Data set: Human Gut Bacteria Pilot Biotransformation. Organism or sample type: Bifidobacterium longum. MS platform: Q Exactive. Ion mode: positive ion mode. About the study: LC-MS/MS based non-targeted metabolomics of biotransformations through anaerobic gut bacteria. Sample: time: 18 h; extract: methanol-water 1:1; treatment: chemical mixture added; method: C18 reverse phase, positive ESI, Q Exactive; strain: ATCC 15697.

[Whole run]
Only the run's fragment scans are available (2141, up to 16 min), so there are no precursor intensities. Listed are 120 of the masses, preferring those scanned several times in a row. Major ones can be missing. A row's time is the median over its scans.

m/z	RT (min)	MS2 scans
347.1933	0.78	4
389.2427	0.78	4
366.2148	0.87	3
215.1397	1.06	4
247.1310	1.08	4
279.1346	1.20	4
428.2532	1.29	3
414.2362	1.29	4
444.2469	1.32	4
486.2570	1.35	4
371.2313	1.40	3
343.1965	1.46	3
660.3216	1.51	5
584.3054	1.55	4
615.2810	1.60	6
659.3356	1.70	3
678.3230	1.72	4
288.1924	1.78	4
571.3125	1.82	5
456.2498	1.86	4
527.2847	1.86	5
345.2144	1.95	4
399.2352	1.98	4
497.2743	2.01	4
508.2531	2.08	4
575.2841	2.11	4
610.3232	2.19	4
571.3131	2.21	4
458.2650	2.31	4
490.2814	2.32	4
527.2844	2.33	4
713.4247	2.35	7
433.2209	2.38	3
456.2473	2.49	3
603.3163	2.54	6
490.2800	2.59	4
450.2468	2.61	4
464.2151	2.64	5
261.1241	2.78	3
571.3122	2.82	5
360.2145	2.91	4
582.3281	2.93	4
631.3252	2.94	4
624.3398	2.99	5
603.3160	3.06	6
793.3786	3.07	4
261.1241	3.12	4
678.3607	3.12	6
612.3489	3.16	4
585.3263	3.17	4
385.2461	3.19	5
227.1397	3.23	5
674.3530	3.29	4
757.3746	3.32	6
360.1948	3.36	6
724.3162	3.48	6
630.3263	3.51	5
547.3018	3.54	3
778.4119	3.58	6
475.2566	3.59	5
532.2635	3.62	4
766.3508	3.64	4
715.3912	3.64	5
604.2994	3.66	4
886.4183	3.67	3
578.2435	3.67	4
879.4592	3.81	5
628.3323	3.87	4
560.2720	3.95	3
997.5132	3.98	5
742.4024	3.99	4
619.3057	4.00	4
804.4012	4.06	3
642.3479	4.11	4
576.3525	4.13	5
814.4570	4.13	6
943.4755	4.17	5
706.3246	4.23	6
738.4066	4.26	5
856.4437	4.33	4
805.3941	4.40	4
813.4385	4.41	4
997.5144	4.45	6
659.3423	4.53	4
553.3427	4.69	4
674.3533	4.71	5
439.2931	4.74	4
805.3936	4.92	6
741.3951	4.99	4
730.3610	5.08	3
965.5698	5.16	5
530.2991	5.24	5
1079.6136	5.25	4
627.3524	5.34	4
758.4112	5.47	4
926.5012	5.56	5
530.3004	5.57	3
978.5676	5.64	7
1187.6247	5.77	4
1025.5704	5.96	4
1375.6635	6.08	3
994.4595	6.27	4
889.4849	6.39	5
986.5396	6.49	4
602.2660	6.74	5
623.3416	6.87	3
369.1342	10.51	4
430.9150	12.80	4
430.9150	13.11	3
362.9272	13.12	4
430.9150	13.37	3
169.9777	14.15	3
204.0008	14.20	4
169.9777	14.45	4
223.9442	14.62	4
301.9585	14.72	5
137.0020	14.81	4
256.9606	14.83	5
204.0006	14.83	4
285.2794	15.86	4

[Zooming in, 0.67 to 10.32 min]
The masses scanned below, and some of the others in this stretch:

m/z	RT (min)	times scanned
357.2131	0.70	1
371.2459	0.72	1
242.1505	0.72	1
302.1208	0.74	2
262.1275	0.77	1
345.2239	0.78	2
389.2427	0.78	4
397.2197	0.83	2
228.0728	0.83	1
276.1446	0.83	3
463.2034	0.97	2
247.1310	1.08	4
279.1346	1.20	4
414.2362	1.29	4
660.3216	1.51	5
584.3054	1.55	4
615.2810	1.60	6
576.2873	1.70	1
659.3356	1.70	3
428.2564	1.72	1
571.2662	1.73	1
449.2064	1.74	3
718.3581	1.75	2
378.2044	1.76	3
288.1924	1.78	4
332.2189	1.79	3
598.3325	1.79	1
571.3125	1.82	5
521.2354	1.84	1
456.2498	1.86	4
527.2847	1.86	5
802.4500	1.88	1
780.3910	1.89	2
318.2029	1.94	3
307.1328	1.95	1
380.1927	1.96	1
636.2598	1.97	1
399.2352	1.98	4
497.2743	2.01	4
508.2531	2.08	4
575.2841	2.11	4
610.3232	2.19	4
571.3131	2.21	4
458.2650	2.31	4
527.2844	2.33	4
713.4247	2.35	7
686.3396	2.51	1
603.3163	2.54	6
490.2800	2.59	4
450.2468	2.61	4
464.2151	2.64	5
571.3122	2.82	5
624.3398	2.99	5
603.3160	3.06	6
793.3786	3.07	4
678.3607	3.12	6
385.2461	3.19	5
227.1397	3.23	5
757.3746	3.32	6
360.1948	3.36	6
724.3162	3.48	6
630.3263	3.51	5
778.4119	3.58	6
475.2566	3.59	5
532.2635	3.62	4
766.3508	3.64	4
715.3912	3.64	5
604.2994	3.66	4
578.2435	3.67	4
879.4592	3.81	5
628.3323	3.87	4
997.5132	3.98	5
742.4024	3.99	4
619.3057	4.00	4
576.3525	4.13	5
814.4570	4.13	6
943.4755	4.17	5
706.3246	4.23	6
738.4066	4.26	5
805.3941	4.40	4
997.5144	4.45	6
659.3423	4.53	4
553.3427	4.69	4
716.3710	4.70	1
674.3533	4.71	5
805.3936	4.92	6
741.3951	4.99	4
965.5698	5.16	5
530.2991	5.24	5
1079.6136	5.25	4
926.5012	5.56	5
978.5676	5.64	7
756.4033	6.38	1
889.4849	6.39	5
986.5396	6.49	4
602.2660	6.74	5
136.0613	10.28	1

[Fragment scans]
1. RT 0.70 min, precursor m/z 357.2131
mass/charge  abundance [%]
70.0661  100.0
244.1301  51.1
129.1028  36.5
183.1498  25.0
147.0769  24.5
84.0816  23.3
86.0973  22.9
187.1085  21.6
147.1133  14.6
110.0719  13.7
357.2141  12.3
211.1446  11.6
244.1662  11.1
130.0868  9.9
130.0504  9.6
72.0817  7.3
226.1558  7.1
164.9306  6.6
Ion formula probably C16H29N4O5+. Confidence 0.76.
Assigned peaks:
- 357.2141: C16H29N4O5+ precursor
- 244.1662: C11H22N3O3+
- 244.1301: C10H18N3O4+
- 226.1558: C11H20N3O2+
- 211.1446: C11H19N2O2+
- 187.1085: C8H15N2O3+
- 183.1498: C10H19N2O+
- 147.1133: C6H15N2O2+
- 147.0769: C5H11N2O3+
- 130.0868: C6H12NO2+
- 130.0504: C5H8NO3+
- 129.1028: C6H13N2O+
- 110.0719: C5H8N3+
- 86.0973: C5H12N+
- 84.0816: C5H10N+
- 72.0817: C4H10N+
- 70.0661: C4H8N+

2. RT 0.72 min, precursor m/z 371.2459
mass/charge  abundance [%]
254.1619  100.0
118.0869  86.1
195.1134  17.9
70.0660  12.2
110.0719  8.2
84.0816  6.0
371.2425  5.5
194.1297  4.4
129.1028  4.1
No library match. No confident formula. By mass alone: 118.0869 C5H12NO2+, 110.0719 C5H8N3+, 84.0816 C5H10N+, 70.0660 C4H8N+.

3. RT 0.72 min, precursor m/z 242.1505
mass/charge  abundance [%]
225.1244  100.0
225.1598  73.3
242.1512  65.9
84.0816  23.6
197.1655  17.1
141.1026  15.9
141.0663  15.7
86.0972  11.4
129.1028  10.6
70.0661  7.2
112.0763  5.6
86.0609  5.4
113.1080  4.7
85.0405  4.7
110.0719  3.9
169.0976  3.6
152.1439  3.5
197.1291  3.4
Ion C11H20N3O3+, likely [M+H]+ of C11H19N3O3; structure open. Confidence 0.80.
Structure candidates for C11H19N3O3 [M+H]+, most likely first:
- CC(C)CC1NC(=O)C(CCC(N)=O)NC1=O 0.48
- NCCCCC1NC(=O)C2CC(O)CN2C1=O (in silico) 0.03
- none of these 0.49
Assigned peaks:
- 242.1512: C11H20N3O3+ precursor
- 225.1244: C11H17N2O3+ loss of NH3
- 141.1026: C7H13N2O+
- 141.0663: C6H9N2O2+
- 129.1028: C6H13N2O+
- 113.1080: C6H13N2+
- 112.0763: C6H10NO+
- 86.0972: C5H12N+
- 86.0609: C4H8NO+
- 85.0405: C3H5N2O+
- 84.0816: C5H10N+
- 70.0661: C4H8N+

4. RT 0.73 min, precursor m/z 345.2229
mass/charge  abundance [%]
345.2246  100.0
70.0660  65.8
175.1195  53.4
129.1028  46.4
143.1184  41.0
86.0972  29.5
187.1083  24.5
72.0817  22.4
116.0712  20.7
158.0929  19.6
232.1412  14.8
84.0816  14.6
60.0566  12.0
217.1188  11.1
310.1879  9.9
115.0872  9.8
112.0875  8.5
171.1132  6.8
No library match. No confident formula. By mass alone: 171.1132 C8H15N2O2+, 143.1184 C7H15N2O+, 129.1028 C6H13N2O+, 116.0712 C5H10NO2+, 115.0872 C5H11N2O+, 112.0875 C5H10N3+, 86.0972 C5H12N+, 84.0816 C5H10N+, 72.0817 C4H10N+. Possible markers: 86.0972 (leucine or isoleucine immonium), 84.0816 (lysine or pipecolate immonium).

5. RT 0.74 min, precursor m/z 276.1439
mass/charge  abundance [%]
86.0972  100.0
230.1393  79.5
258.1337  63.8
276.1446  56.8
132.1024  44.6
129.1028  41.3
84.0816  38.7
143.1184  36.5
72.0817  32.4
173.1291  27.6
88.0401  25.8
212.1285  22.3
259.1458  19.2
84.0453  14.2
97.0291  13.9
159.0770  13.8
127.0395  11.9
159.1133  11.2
[M+Na]+ of C11H19N5O2; a weak lead is Verpacamide A, NC(N)=NCCCC1NC(=O)C2CCCN2C1=O or something close to it. Confidence 0.50. Likely class: Carboxylic acids and derivatives. This ion alone may not settle the call.
Assigned peaks:
- 276.1446: C11H19N5NaO2+ precursor
- 258.1337: C11H17N5NaO+ loss of H2O
- 230.1393: C10H17N5Na+ loss of CH2O2
- 212.1285: C9H16N4O2+•
- 173.1291: C8H17N2O2+
- 159.1133: C7H15N2O2+
- 159.0770: C7H10N3Na+•
- 143.1184: C7H15N2O+
- 132.1024: C6H14NO2+
- 129.1028: C6H13N2O+
- 127.0395: C7H6NNa+•
- 97.0291: C5H5O2+
- 88.0401: C3H6NO2+
- 86.0972: C5H12N+
- 84.0816: C5H10N+
- 84.0453: C4H6NO+
- 72.0817: C4H10N+

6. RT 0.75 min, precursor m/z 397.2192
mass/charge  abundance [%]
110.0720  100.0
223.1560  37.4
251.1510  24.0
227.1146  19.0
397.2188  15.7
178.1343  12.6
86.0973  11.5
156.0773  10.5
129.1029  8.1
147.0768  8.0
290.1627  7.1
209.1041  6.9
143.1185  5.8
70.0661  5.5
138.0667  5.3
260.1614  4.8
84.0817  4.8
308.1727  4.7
[M+H]+ of C17H28N6O5; a weak lead is CC(C)CC(NC(=O)C(N)Cc1cnc[nH]1)C(=O)NC(CCC(N)=O)C(=O)O or something close to it. Confidence 0.51. Likely class: Polypeptides.
Structure candidates for C17H28N6O5 [M+H]+, most likely first:
- CC(C)CC(NC(=O)C(N)Cc1cnc[nH]1)C(=O)NC(CCC(N)=O)C(=O)O 0.06
- CCC(C)C(NC(=O)C(N)Cc1cnc[nH]1)C(=O)NC(CCC(N)=O)C(=O)O 0.04
- none of these 0.90
Assigned peaks:
- 397.2188: C17H29N6O5+ precursor
- 308.1727: C14H22N5O3+ loss of C3H7NO2
- 290.1627: C14H20N5O2+
- 260.1614: C11H22N3O4+
- 251.1510: C12H19N4O2+
- 227.1146: C9H15N4O3+
- 223.1560: C11H19N4O+
- 209.1041: C9H13N4O2+
- 178.1343: C10H16N3+
- 156.0773: C6H10N3O2+
- 147.0768: C5H11N2O3+
- 143.1185: C7H15N2O+
- 138.0667: C6H8N3O+
- 129.1029: C6H13N2O+
- 110.0720: C5H8N3+
- 86.0973: C5H12N+
- 84.0817: C5H10N+
- 70.0661: C4H8N+

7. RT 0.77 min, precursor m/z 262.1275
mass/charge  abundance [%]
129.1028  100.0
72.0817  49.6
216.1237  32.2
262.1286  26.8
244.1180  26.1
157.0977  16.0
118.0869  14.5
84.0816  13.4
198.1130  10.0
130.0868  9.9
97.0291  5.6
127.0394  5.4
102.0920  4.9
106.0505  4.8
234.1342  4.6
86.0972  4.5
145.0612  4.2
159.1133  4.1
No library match. No confident formula. Mass differences fit H2O to 244.1180. By mass alone: 157.0977 C7H13N2O2+, 130.0868 C6H12NO2+, 129.1028 C6H13N2O+, 127.0394 C6H7O3+, 118.0869 C5H12NO2+, 97.0291 C5H5O2+, 84.0816 C5H10N+, 72.0817 C4H10N+.

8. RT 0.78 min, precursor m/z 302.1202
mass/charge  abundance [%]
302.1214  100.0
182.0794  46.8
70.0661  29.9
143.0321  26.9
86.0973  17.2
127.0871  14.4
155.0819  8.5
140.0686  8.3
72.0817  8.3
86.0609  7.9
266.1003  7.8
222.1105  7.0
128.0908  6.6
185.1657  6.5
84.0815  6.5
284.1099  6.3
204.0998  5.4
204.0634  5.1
[M+Na]+ of C11H21NO7; a weak lead is CC(C)C(NC(C=O)C(O)C(O)C(O)CO)C(=O)O or something close to it. Confidence 0.59.
Structure candidates for C11H21NO7 [M+Na]+, most likely first:
- CC(C)C(NC(C=O)C(O)C(O)C(O)CO)C(=O)O 0.31
- CC(C)C(NC1OC(CO)C(O)C(O)C1O)C(=O)O 0.04
- none of these 0.65
Assigned peaks:
- 302.1214: C11H21NNaO7+ precursor
- 222.1105: C10H17NNaO3+ loss of CH4O4
- 182.0794: C7H13NNaO3+
- 143.0321: C4H8NaO4+
- 140.0686: C5H11NNaO2+
- 86.0973: C5H12N+
- 86.0609: C4H8NO+
- 84.0815: C5H10N+
- 72.0817: C4H10N+
- 70.0661: C4H8N+

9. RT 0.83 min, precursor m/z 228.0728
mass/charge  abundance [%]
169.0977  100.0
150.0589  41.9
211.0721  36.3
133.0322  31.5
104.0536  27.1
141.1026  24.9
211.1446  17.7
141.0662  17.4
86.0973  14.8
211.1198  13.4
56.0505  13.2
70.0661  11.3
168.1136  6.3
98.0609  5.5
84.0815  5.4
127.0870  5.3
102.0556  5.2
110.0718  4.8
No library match. No confident formula.

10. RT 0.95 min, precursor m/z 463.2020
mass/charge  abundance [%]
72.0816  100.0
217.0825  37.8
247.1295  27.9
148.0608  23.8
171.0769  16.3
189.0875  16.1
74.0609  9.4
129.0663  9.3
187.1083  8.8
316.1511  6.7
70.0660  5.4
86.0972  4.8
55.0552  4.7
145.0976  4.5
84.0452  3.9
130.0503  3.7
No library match. Tentative formulas, best first: C22H31N4O5S+ 0.32. By mass alone: 171.0769 C7H11N2O3+, 129.0663 C5H9N2O2+, 74.0609 C3H8NO+, 72.0816 C4H10N+, 70.0660 C4H8N+.

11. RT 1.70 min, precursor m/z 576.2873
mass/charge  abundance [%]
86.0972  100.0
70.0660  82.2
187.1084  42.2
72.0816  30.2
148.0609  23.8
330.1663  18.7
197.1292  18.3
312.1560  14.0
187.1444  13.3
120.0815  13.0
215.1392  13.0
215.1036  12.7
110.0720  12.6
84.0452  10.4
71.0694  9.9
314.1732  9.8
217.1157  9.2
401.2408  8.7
Ion C27H39N6O8+, likely [M+H]+ of C27H38N6O8; structure open. What was isolated is the M+1 isotope of that ion. Confidence 0.71.

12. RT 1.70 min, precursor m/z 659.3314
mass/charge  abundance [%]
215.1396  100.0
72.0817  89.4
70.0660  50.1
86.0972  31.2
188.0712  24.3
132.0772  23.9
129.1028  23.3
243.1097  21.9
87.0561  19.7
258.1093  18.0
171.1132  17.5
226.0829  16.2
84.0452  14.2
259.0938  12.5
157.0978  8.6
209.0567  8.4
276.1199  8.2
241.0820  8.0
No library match. No confident formula. By mass alone: 171.1132 C8H15N2O2+, 157.0978 C7H13N2O2+, 129.1028 C6H13N2O+, 87.0561 C3H7N2O+, 86.0972 C5H12N+, 84.0452 C4H6NO+, 72.0817 C4H10N+.

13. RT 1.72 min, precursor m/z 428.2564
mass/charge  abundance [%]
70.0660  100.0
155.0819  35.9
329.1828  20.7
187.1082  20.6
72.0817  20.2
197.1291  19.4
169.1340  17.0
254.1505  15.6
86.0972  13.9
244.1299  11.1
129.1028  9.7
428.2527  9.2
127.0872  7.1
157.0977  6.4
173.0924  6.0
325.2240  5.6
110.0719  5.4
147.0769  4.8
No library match. Tentative formulas, best first: C24H34N3O4+ 0.15. By mass alone: 173.0924 C7H13N2O3+, 169.1340 C9H17N2O+, 157.0977 C7H13N2O2+, 155.0819 C7H11N2O2+, 129.1028 C6H13N2O+, 127.0872 C6H11N2O+, 110.0719 C5H8N3+, 86.0972 C5H12N+, 72.0817 C4H10N+, 70.0660 C4H8N+. Possible markers: 70.0660 (proline immonium).

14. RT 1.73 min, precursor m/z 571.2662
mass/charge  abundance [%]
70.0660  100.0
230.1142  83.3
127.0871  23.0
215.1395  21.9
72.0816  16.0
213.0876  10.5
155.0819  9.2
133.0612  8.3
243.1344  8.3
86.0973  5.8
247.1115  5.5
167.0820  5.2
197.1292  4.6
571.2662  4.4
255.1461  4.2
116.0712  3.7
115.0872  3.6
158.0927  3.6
Ion formula probably C28H40N2NaO9+. The call may need more than this one scan. Confidence 0.52.
Structure candidates for C28H40N2O9 [M+Na]+, most likely first:
- Antimycin A, CCCCCCC1C(=O)OC(C)C(NC(=O)c2cccc(NC=O)c2O)C(=O)OC(C)C1OC(=O)CC(C)C 0.25
- Antimycin A1a, CCCCCCC1C(=O)OC(C)C(NC(=O)c2cccc(NC=O)c2O)C(=O)OC(C)C1OC(=O)C(C)CC 0.05
- none of these 0.70
Assigned peaks:
- 571.2662: C28H40N2NaO9+ precursor
- 243.1344: C11H19N2O4+
- 215.1395: C10H19N2O3+
- 213.0876: C9H13N2O4+
- 197.1292: C10H17N2O2+
- 167.0820: C8H11N2O2+
- 155.0819: C7H11N2O2+
- 133.0612: C4H9N2O3+
- 127.0871: C6H11N2O+
- 86.0973: C5H12N+
- 72.0816: C4H10N+
- 70.0660: C4H8N+

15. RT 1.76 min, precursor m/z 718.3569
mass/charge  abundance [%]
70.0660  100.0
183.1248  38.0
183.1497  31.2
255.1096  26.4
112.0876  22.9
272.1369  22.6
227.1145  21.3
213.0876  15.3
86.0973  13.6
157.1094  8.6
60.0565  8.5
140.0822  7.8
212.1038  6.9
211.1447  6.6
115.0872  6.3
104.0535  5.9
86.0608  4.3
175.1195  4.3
Ion formula probably C29H52N9O10S+. Confidence 0.90.
Assigned peaks:
- 255.1096: C10H15N4O4+
- 227.1145: C9H15N4O3+
- 183.1497: C10H19N2O+
- 183.1248: C8H15N4O+
- 175.1195: C6H15N4O2+
- 157.1094: C6H13N4O+
- 140.0822: C6H10N3O+
- 115.0872: C5H11N2O+
- 112.0876: C5H10N3+
- 104.0535: C4H10NS+
- 86.0973: C5H12N+
- 86.0608: C4H8NO+
- 70.0660: C4H8N+

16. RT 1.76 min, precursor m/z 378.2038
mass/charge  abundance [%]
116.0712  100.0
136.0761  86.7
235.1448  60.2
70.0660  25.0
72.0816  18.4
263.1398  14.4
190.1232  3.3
Ion C19H28N3O5+, likely [M+H]+ of C19H27N3O5; structure open. Confidence 1.00. Likely class: Carboxylic acids and derivatives.
Structure candidates for C19H27N3O5 [M+H]+, most likely first:
- Val-Tyr-Pro, CC(C)C(N)C(=O)NC(Cc1ccc(O)cc1)C(=O)N1CCCC1C(=O)O 0.27
- Tyr-Val-Pro, CC(C)C(NC(=O)C(N)Cc1ccc(O)cc1)C(=O)N1CCCC1C(=O)O 0.20
- none of these 0.53
Assigned peaks:
- 263.1398: C14H19N2O3+
- 235.1448: C13H19N2O2+
- 136.0761: C8H10NO+
- 116.0712: C5H10NO2+
- 72.0816: C4H10N+
- 70.0660: C4H8N+

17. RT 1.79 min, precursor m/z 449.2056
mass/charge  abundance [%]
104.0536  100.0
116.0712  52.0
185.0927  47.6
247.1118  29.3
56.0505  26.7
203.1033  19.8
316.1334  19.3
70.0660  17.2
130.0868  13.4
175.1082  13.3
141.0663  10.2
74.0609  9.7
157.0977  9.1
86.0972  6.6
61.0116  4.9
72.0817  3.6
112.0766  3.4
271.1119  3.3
[M+H]+ of C18H32N4O7S; a weak lead is CSCCC(NC(=O)C(NC(=O)C(N)C(C)O)C(C)O)C(=O)N1CCCC1C(=O)O or something close to it. Confidence 0.56. Likely class: Carboxylic acids and derivatives.
Assigned peaks:
- 316.1334: C13H22N3O4S+
- 247.1118: C10H19N2O3S+
- 203.1033: C8H15N2O4+
- 185.0927: C8H13N2O3+
- 175.1082: C7H15N2O3+
- 157.0977: C7H13N2O2+
- 141.0663: C6H9N2O2+
- 130.0868: C6H12NO2+
- 116.0712: C5H10NO2+
- 104.0536: C4H10NS+
- 86.0972: C5H12N+
- 74.0609: C3H8NO+
- 70.0660: C4H8N+
- 61.0116: C2H5S+
- 56.0505: C3H6N+

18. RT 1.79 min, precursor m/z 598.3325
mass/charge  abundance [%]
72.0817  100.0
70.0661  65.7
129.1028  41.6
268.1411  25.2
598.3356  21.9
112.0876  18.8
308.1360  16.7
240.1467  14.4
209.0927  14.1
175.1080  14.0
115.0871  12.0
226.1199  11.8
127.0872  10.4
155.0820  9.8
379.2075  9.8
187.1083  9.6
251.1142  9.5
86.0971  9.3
Ion C25H44N9O8+, likely [M+H]+ of C25H43N9O8; structure open. Confidence 0.86.
Structure candidates for C25H43N9O8 [M+H]+, most likely first:
- CC(C)C(NC(=O)CNC(=O)C(CCCNC(=N)N)NC(=O)C1CCC(=O)N1)C(=O)NC(C(=O)NCC(=O)O)C(C)C (in silico) 0.12
- none of these 0.88
Assigned peaks:
- 598.3356: C25H44N9O8+ precursor
- 240.1467: C10H18N5O2+
- 226.1199: C10H16N3O3+
- 209.0927: C10H13N2O3+
- 187.1083: C8H15N2O3+
- 175.1080: C7H15N2O3+
- 155.0820: C7H11N2O2+
- 129.1028: C6H13N2O+
- 127.0872: C6H11N2O+
- 115.0871: C5H11N2O+
- 112.0876: C5H10N3+
- 86.0971: C5H12N+
- 72.0817: C4H10N+
- 70.0661: C4H8N+

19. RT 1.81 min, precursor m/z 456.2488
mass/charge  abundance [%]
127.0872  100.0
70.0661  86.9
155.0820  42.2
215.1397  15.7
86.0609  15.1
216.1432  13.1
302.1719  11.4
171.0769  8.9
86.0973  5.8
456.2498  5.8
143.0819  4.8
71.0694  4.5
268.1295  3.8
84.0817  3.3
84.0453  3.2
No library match. No confident formula. By mass alone: 171.0769 C7H11N2O3+, 155.0820 C7H11N2O2+, 127.0872 C6H11N2O+, 86.0973 C5H12N+, 86.0609 C4H8NO+.

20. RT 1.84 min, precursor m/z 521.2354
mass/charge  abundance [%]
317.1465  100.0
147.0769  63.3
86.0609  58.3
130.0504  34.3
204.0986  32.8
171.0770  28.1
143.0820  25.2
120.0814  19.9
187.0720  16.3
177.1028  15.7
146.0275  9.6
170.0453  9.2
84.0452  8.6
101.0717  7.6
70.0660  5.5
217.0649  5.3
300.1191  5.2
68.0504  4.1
Ion C23H33N6O8+, likely [M+H]+ of C23H32N6O8; structure open. Confidence 0.86.
Structure candidates for C23H32N6O8 [M+H]+, most likely first:
- NCC(=O)NC(Cc1ccccc1)C(=O)N1CC(O)CC1C(=O)NCC(=O)NC(CCC(N)=O)C(=O)O (in silico) 0.21
- none of these 0.79
Assigned peaks:
- 317.1465: C12H21N4O6+
- 217.0649: C16H9O+
- 204.0986: C7H14N3O4+
- 187.0720: C7H11N2O4+
- 177.1028: C10H13N2O+
- 171.0770: C7H11N2O3+
- 170.0453: C7H8NO4+
- 147.0769: C5H11N2O3+
- 143.0820: C6H11N2O2+
- 130.0504: C5H8NO3+
- 120.0814: C8H10N+
- 101.0717: C4H9N2O+
- 86.0609: C4H8NO+
- 84.0452: C4H6NO+
- 70.0660: C4H8N+
- 68.0504: C4H6N+

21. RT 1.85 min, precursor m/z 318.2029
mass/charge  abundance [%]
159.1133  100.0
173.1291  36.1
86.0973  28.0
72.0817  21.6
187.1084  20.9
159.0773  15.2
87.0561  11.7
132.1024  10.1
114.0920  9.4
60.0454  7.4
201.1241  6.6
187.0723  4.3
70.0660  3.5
Ion C14H28N3O5+, likely [M+H]+ of C14H27N3O5; structure open. Confidence 0.99. Likely class: Carboxylic acids and derivatives.
Structure candidates for C14H27N3O5 [M+H]+, most likely first:
- Ser-Val-Ile, CCC(C)C(NC(=O)C(NC(=O)C(N)CO)C(C)C)C(=O)O 0.20
- Ser-Val-Leu, CC(C)CC(NC(=O)C(NC(=O)C(N)CO)C(C)C)C(=O)O 0.15
- Ser-Leu-Val, CC(C)CC(NC(=O)C(N)CO)C(=O)NC(C(=O)O)C(C)C 0.07
- none of these 0.58
Assigned peaks:
- 201.1241: C9H17N2O3+
- 187.1084: C8H15N2O3+
- 187.0723: C7H11N2O4+
- 173.1291: C8H17N2O2+
- 159.1133: C7H15N2O2+
- 159.0773: C6H11N2O3+
- 132.1024: C6H14NO2+
- 114.0920: C6H12NO+
- 87.0561: C3H7N2O+
- 86.0973: C5H12N+
- 72.0817: C4H10N+
- 60.0454: C2H6NO+

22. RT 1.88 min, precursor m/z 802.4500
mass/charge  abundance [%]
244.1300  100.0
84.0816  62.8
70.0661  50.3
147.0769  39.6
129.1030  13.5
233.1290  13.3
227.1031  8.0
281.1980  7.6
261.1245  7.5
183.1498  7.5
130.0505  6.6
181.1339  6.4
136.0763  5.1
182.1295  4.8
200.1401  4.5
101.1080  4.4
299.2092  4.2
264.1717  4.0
[M+H]+ of C38H59N9O10; probably CC(NC(=O)C(N)CCCCN)C(=O)NC(C(=O)N1CCCC1C(=O)NC(Cc1ccc(O)cc1)C(=O)N1CCCC1C(=O)NC(CCC(N)=O)C(=O)O)C(C)C or a near isomer. Confidence 0.71. Likely class: Carboxylic acids and derivatives.
Assigned peaks:
- 299.2092: C14H27N4O3+
- 264.1717: C14H22N3O2+
- 261.1245: C14H17N2O3+
- 244.1300: C10H18N3O4+
- 233.1290: C13H17N2O2+
- 227.1031: C10H15N2O4+
- 200.1401: C9H18N3O2+
- 183.1498: C10H19N2O+
- 182.1295: C9H16N3O+
- 181.1339: C10H17N2O+
- 147.0769: C5H11N2O3+
- 136.0763: C8H10NO+
- 130.0505: C5H8NO3+
- 129.1030: C6H13N2O+
- 101.1080: C5H13N2+
- 84.0816: C5H10N+
- 70.0661: C4H8N+

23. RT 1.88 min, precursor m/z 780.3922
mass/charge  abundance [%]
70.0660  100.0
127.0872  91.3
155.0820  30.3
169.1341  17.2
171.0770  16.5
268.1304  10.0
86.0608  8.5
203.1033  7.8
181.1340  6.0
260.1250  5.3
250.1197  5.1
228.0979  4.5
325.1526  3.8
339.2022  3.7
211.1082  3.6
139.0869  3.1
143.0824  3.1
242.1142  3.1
Ion formula probably C34H54N9O12+. Confidence 0.89. Likely class: Polypeptides.
Assigned peaks:
- 268.1304: C12H18N3O4+
- 260.1250: C10H18N3O5+
- 250.1197: C12H16N3O3+
- 228.0979: C9H14N3O4+
- 203.1033: C8H15N2O4+
- 181.1340: C10H17N2O+
- 171.0770: C7H11N2O3+
- 169.1341: C9H17N2O+
- 155.0820: C7H11N2O2+
- 127.0872: C6H11N2O+
- 86.0608: C4H8NO+
- 70.0660: C4H8N+

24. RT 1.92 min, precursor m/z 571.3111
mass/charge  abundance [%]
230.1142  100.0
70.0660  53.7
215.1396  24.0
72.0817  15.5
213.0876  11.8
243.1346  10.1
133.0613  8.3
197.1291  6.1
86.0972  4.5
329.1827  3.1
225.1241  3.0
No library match. No confident formula. By mass alone: 72.0817 C4H10N+, 70.0660 C4H8N+. Possible markers: 70.0660 (proline immonium).

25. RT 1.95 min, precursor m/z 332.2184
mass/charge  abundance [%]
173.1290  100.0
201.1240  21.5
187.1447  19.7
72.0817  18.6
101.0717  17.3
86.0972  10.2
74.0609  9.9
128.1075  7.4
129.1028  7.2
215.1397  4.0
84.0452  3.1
Ion C15H30N3O5+, likely [M+H]+ of C15H29N3O5; structure open. Confidence 0.99.
Structure candidates for C15H29N3O5 [M+H]+, most likely first:
- Thr-Val-Leu, CC(C)CC(NC(=O)C(NC(=O)C(N)C(C)O)C(C)C)C(=O)O 0.20
- Thr-Val-Ile, CCC(C)C(NC(=O)C(NC(=O)C(N)C(C)O)C(C)C)C(=O)O 0.14
- none of these 0.66
Assigned peaks:
- 201.1240: C9H17N2O3+
- 187.1447: C9H19N2O2+
- 173.1290: C8H17N2O2+
- 129.1028: C6H13N2O+
- 128.1075: C7H14NO+
- 101.0717: C4H9N2O+
- 86.0972: C5H12N+
- 74.0609: C3H8NO+
- 72.0817: C4H10N+

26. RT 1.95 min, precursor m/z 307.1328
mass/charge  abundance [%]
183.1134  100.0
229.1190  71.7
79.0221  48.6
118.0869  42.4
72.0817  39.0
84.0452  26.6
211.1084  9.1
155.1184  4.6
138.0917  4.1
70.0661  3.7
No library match. Tentative formulas, best first: C12H23N2O5S+ 0.75. If right, neutral C12H22N2O5S, [M+H]+. Under C12H23N2O5S+: fragments: 229.1190 C10H17N2O4+, 211.1084 C10H15N2O3+, 183.1134 C9H15N2O2+, 155.1184 C8H15N2O+, 138.0917 C8H12NO+, 118.0869 C5H12NO2+, 84.0452 C4H6NO+, 79.0221 C2H7OS+, 72.0817 C4H10N+.

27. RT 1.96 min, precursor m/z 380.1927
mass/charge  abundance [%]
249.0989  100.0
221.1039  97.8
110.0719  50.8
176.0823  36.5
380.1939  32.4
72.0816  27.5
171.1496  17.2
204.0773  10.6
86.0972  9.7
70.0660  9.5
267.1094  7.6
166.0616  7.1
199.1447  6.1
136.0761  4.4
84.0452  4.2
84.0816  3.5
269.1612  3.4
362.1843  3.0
Ion C17H26N5O5+, likely [M+H]+ of C17H25N5O5; structure open. Confidence 0.73.
Assigned peaks:
- 380.1939: C17H26N5O5+ precursor
- 267.1094: C11H15N4O4+
- 249.0989: C11H13N4O3+
- 221.1039: C10H13N4O2+
- 204.0773: C10H10N3O2+
- 199.1447: C10H19N2O2+
- 176.0823: C9H10N3O+
- 171.1496: C9H19N2O+
- 166.0616: C7H8N3O2+
- 136.0761: C8H10NO+
- 110.0719: C5H8N3+
- 86.0972: C5H12N+
- 84.0452: C4H6NO+
- 72.0816: C4H10N+
- 70.0660: C4H8N+

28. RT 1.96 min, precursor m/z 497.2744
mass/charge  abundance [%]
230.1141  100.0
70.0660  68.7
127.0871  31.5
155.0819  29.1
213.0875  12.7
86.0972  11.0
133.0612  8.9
[M+H]+ of C22H36N6O7; a weak lead is CCC(C)C(NC(=O)C1CCCN1C(=O)CN)C(=O)N1CCCC1C(=O)NC(CC(N)=O)C(=O)O or something close to it. Confidence 0.52. Likely class: Polypeptides.
Structure candidates for C22H36N6O7 [M+H]+, most likely first:
- CCC(C)C(NC(=O)C1CCCN1C(=O)CN)C(=O)N1CCCC1C(=O)NC(CC(N)=O)C(=O)O 0.20
- CC(C)CC(NC(=O)C1CCCN1C(=O)CN)C(=O)N1CCCC1C(=O)NC(CC(N)=O)C(=O)O (in silico) 0.06
- none of these 0.74
Assigned peaks:
- 230.1141: C9H16N3O4+
- 213.0875: C9H13N2O4+
- 155.0819: C7H11N2O2+
- 133.0612: C4H9N2O3+
- 127.0871: C6H11N2O+
- 86.0972: C5H12N+
- 70.0660: C4H8N+

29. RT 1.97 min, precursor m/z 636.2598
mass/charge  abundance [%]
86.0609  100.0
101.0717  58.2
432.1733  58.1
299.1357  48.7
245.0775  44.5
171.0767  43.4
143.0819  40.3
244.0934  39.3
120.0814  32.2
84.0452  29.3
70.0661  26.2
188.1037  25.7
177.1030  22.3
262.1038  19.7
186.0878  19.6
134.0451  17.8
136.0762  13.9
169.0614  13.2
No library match. No confident formula. By mass alone: 171.0767 C7H11N2O3+, 169.0614 C7H9N2O3+, 143.0819 C6H11N2O2+, 136.0762 C8H10NO+, 120.0814 C8H10N+, 101.0717 C4H9N2O+, 86.0609 C4H8NO+, 84.0452 C4H6NO+. Possible markers: 120.0814 (phenylalanine immonium), 84.0452 (glutamate or glutamine fragment).

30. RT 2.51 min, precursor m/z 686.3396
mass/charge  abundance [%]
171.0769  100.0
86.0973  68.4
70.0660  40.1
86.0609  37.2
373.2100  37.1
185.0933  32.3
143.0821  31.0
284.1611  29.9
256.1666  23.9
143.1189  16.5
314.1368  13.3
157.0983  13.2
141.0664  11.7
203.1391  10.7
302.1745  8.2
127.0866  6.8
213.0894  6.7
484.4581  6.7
Ion C29H48N7O12+, likely [M+H]+ of C29H47N7O12; structure open. Confidence 0.71.
Assigned peaks:
- 373.2100: C16H29N4O6+
- 302.1745: C14H20N7O+
- 284.1611: C13H22N3O4+
- 256.1666: C12H22N3O3+
- 213.0894: C10H9N6+
- 203.1391: C9H19N2O3+
- 185.0933: C8H13N2O3+
- 171.0769: C7H11N2O3+
- 157.0983: C7H13N2O2+
- 143.1189: C7H15N2O+
- 143.0821: C6H11N2O2+
- 141.0664: C6H9N2O2+
- 127.0866: C6H11N2O+
- 86.0973: C5H12N+
- 86.0609: C4H8NO+
- 70.0660: C4H8N+

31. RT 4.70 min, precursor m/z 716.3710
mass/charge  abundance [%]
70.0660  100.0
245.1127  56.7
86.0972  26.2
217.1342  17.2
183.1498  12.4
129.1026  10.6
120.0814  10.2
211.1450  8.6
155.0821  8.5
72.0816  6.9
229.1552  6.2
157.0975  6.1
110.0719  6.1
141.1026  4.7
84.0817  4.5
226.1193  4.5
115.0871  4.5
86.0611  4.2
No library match. No confident formula. By mass alone: 157.0975 C7H13N2O2+, 155.0821 C7H11N2O2+, 129.1026 C6H13N2O+, 120.0814 C8H10N+, 110.0719 C5H8N3+, 86.0972 C5H12N+, 72.0816 C4H10N+. Possible markers: 86.0972 (leucine or isoleucine immonium).

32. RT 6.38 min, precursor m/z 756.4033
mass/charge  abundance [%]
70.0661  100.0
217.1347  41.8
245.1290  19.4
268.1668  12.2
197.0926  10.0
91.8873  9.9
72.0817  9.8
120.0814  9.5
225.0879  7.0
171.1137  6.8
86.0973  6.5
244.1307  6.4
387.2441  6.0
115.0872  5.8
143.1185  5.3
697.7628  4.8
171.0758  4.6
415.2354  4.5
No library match. No confident formula. By mass alone: 171.1137 C8H15N2O2+, 143.1185 C7H15N2O+, 120.0814 C8H10N+, 115.0872 C5H11N2O+, 86.0973 C5H12N+.

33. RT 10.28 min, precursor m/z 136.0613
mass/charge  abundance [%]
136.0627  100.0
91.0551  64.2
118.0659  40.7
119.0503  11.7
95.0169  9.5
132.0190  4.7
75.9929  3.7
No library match. No confident formula.

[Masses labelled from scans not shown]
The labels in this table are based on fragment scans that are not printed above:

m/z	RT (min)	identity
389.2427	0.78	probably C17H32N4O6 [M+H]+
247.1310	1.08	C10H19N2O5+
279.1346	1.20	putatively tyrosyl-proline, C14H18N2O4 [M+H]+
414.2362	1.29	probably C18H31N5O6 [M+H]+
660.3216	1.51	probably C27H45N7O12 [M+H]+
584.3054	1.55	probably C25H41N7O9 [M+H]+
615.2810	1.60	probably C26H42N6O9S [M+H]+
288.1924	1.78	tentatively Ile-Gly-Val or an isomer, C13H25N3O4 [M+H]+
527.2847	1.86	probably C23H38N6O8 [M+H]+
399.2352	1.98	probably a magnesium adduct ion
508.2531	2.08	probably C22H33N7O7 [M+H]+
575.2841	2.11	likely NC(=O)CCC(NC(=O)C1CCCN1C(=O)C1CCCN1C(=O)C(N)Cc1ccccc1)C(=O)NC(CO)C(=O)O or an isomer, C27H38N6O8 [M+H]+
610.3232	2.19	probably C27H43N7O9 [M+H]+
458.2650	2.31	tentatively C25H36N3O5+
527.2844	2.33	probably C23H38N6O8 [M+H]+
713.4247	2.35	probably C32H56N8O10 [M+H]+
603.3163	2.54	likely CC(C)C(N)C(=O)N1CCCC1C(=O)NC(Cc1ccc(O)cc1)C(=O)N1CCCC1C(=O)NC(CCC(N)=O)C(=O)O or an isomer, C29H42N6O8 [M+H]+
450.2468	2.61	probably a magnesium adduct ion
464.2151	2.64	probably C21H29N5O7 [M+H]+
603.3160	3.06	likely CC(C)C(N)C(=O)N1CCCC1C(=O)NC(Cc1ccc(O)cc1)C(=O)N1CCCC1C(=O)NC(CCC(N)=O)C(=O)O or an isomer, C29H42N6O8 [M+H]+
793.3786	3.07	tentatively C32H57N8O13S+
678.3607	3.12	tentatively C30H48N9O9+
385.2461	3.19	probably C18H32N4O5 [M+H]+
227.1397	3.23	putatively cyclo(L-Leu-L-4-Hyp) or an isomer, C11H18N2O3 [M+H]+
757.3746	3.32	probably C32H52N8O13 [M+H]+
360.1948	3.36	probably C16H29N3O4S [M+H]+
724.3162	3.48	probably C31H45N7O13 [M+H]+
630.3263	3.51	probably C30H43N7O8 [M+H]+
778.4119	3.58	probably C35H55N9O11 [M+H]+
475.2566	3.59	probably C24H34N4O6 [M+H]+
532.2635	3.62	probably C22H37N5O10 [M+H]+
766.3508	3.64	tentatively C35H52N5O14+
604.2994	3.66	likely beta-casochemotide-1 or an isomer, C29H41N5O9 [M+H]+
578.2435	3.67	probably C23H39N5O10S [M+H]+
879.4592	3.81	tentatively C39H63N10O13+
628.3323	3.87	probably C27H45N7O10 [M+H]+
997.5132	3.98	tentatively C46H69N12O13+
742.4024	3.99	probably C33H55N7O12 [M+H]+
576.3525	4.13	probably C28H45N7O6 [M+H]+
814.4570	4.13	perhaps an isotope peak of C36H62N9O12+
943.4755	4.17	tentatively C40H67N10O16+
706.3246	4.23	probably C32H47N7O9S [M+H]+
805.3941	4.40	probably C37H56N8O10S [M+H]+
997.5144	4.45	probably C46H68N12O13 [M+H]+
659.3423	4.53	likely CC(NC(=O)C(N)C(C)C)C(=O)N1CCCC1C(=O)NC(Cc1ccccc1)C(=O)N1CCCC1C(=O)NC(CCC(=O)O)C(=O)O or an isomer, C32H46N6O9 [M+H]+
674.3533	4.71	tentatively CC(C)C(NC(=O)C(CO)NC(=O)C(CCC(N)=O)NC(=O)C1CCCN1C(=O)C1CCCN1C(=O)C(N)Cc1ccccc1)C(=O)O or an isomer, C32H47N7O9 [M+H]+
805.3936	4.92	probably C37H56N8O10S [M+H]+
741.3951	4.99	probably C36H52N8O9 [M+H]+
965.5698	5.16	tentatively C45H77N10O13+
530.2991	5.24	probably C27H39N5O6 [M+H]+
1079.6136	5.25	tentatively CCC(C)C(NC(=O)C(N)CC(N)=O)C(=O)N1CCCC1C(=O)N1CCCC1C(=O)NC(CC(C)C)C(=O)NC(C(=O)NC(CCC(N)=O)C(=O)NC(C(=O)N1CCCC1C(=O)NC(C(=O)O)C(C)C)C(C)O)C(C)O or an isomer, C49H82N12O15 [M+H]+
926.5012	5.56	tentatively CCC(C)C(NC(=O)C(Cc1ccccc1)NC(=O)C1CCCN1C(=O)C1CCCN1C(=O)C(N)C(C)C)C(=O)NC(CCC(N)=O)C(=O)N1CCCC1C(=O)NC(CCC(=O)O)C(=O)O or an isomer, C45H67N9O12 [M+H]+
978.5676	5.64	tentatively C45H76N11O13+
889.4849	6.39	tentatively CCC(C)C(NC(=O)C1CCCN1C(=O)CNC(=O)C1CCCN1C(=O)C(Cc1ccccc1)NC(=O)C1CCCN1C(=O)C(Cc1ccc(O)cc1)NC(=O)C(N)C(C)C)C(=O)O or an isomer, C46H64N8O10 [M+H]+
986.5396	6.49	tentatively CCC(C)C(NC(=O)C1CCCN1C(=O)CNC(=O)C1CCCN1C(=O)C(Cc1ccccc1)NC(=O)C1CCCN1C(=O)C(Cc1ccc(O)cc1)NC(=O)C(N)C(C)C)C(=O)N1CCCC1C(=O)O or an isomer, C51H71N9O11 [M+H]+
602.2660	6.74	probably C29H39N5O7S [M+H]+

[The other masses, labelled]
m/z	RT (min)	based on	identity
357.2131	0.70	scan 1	tentatively C16H29N4O5+
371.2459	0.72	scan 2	not assigned
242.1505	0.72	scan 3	probably C11H19N3O3 [M+H]+
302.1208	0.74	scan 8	tentatively CC(C)C(NC(C=O)C(O)C(O)C(O)CO)C(=O)O or an isomer, C11H21NO7 [M+Na]+
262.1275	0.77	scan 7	not assigned
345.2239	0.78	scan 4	not assigned
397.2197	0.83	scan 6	tentatively CC(C)CC(NC(=O)C(N)Cc1cnc[nH]1)C(=O)NC(CCC(N)=O)C(=O)O or an isomer, C17H28N6O5 [M+H]+
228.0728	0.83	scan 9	not assigned
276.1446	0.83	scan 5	tentatively Verpacamide A or an isomer, C11H19N5O2 [M+Na]+
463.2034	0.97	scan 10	not assigned
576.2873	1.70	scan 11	perhaps an isotope peak of C27H39N6O8+
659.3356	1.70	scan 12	not assigned
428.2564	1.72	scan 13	not assigned
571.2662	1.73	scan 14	tentatively C28H40N2NaO9+
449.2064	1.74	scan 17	tentatively CSCCC(NC(=O)C(NC(=O)C(N)C(C)O)C(C)O)C(=O)N1CCCC1C(=O)O or an isomer, C18H32N4O7S [M+H]+
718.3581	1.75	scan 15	tentatively C29H52N9O10S+
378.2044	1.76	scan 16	probably C19H27N3O5 [M+H]+
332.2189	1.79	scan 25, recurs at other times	probably C15H29N3O5 [M+H]+ (perhaps background, or a peak's tail)
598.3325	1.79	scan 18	probably C25H43N9O8 [M+H]+
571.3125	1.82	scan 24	not assigned
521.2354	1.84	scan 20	probably C23H32N6O8 [M+H]+
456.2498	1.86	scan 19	not assigned
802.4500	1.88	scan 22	likely CC(NC(=O)C(N)CCCCN)C(=O)NC(C(=O)N1CCCC1C(=O)NC(Cc1ccc(O)cc1)C(=O)N1CCCC1C(=O)NC(CCC(N)=O)C(=O)O)C(C)C or an isomer, C38H59N9O10 [M+H]+
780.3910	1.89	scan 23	tentatively C34H54N9O12+
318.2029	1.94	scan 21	probably C14H27N3O5 [M+H]+
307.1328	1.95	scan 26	not assigned
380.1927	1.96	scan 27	probably C17H25N5O5 [M+H]+
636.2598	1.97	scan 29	not assigned
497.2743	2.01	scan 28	tentatively CCC(C)C(NC(=O)C1CCCN1C(=O)CN)C(=O)N1CCCC1C(=O)NC(CC(N)=O)C(=O)O or an isomer, C22H36N6O7 [M+H]+
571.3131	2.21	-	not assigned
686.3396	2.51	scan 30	probably C29H47N7O12 [M+H]+
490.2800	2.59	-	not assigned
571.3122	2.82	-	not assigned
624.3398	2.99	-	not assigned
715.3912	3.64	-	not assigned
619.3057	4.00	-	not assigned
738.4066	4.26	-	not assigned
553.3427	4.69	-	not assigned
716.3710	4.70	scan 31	not assigned
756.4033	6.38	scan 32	not assigned
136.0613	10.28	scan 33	not assigned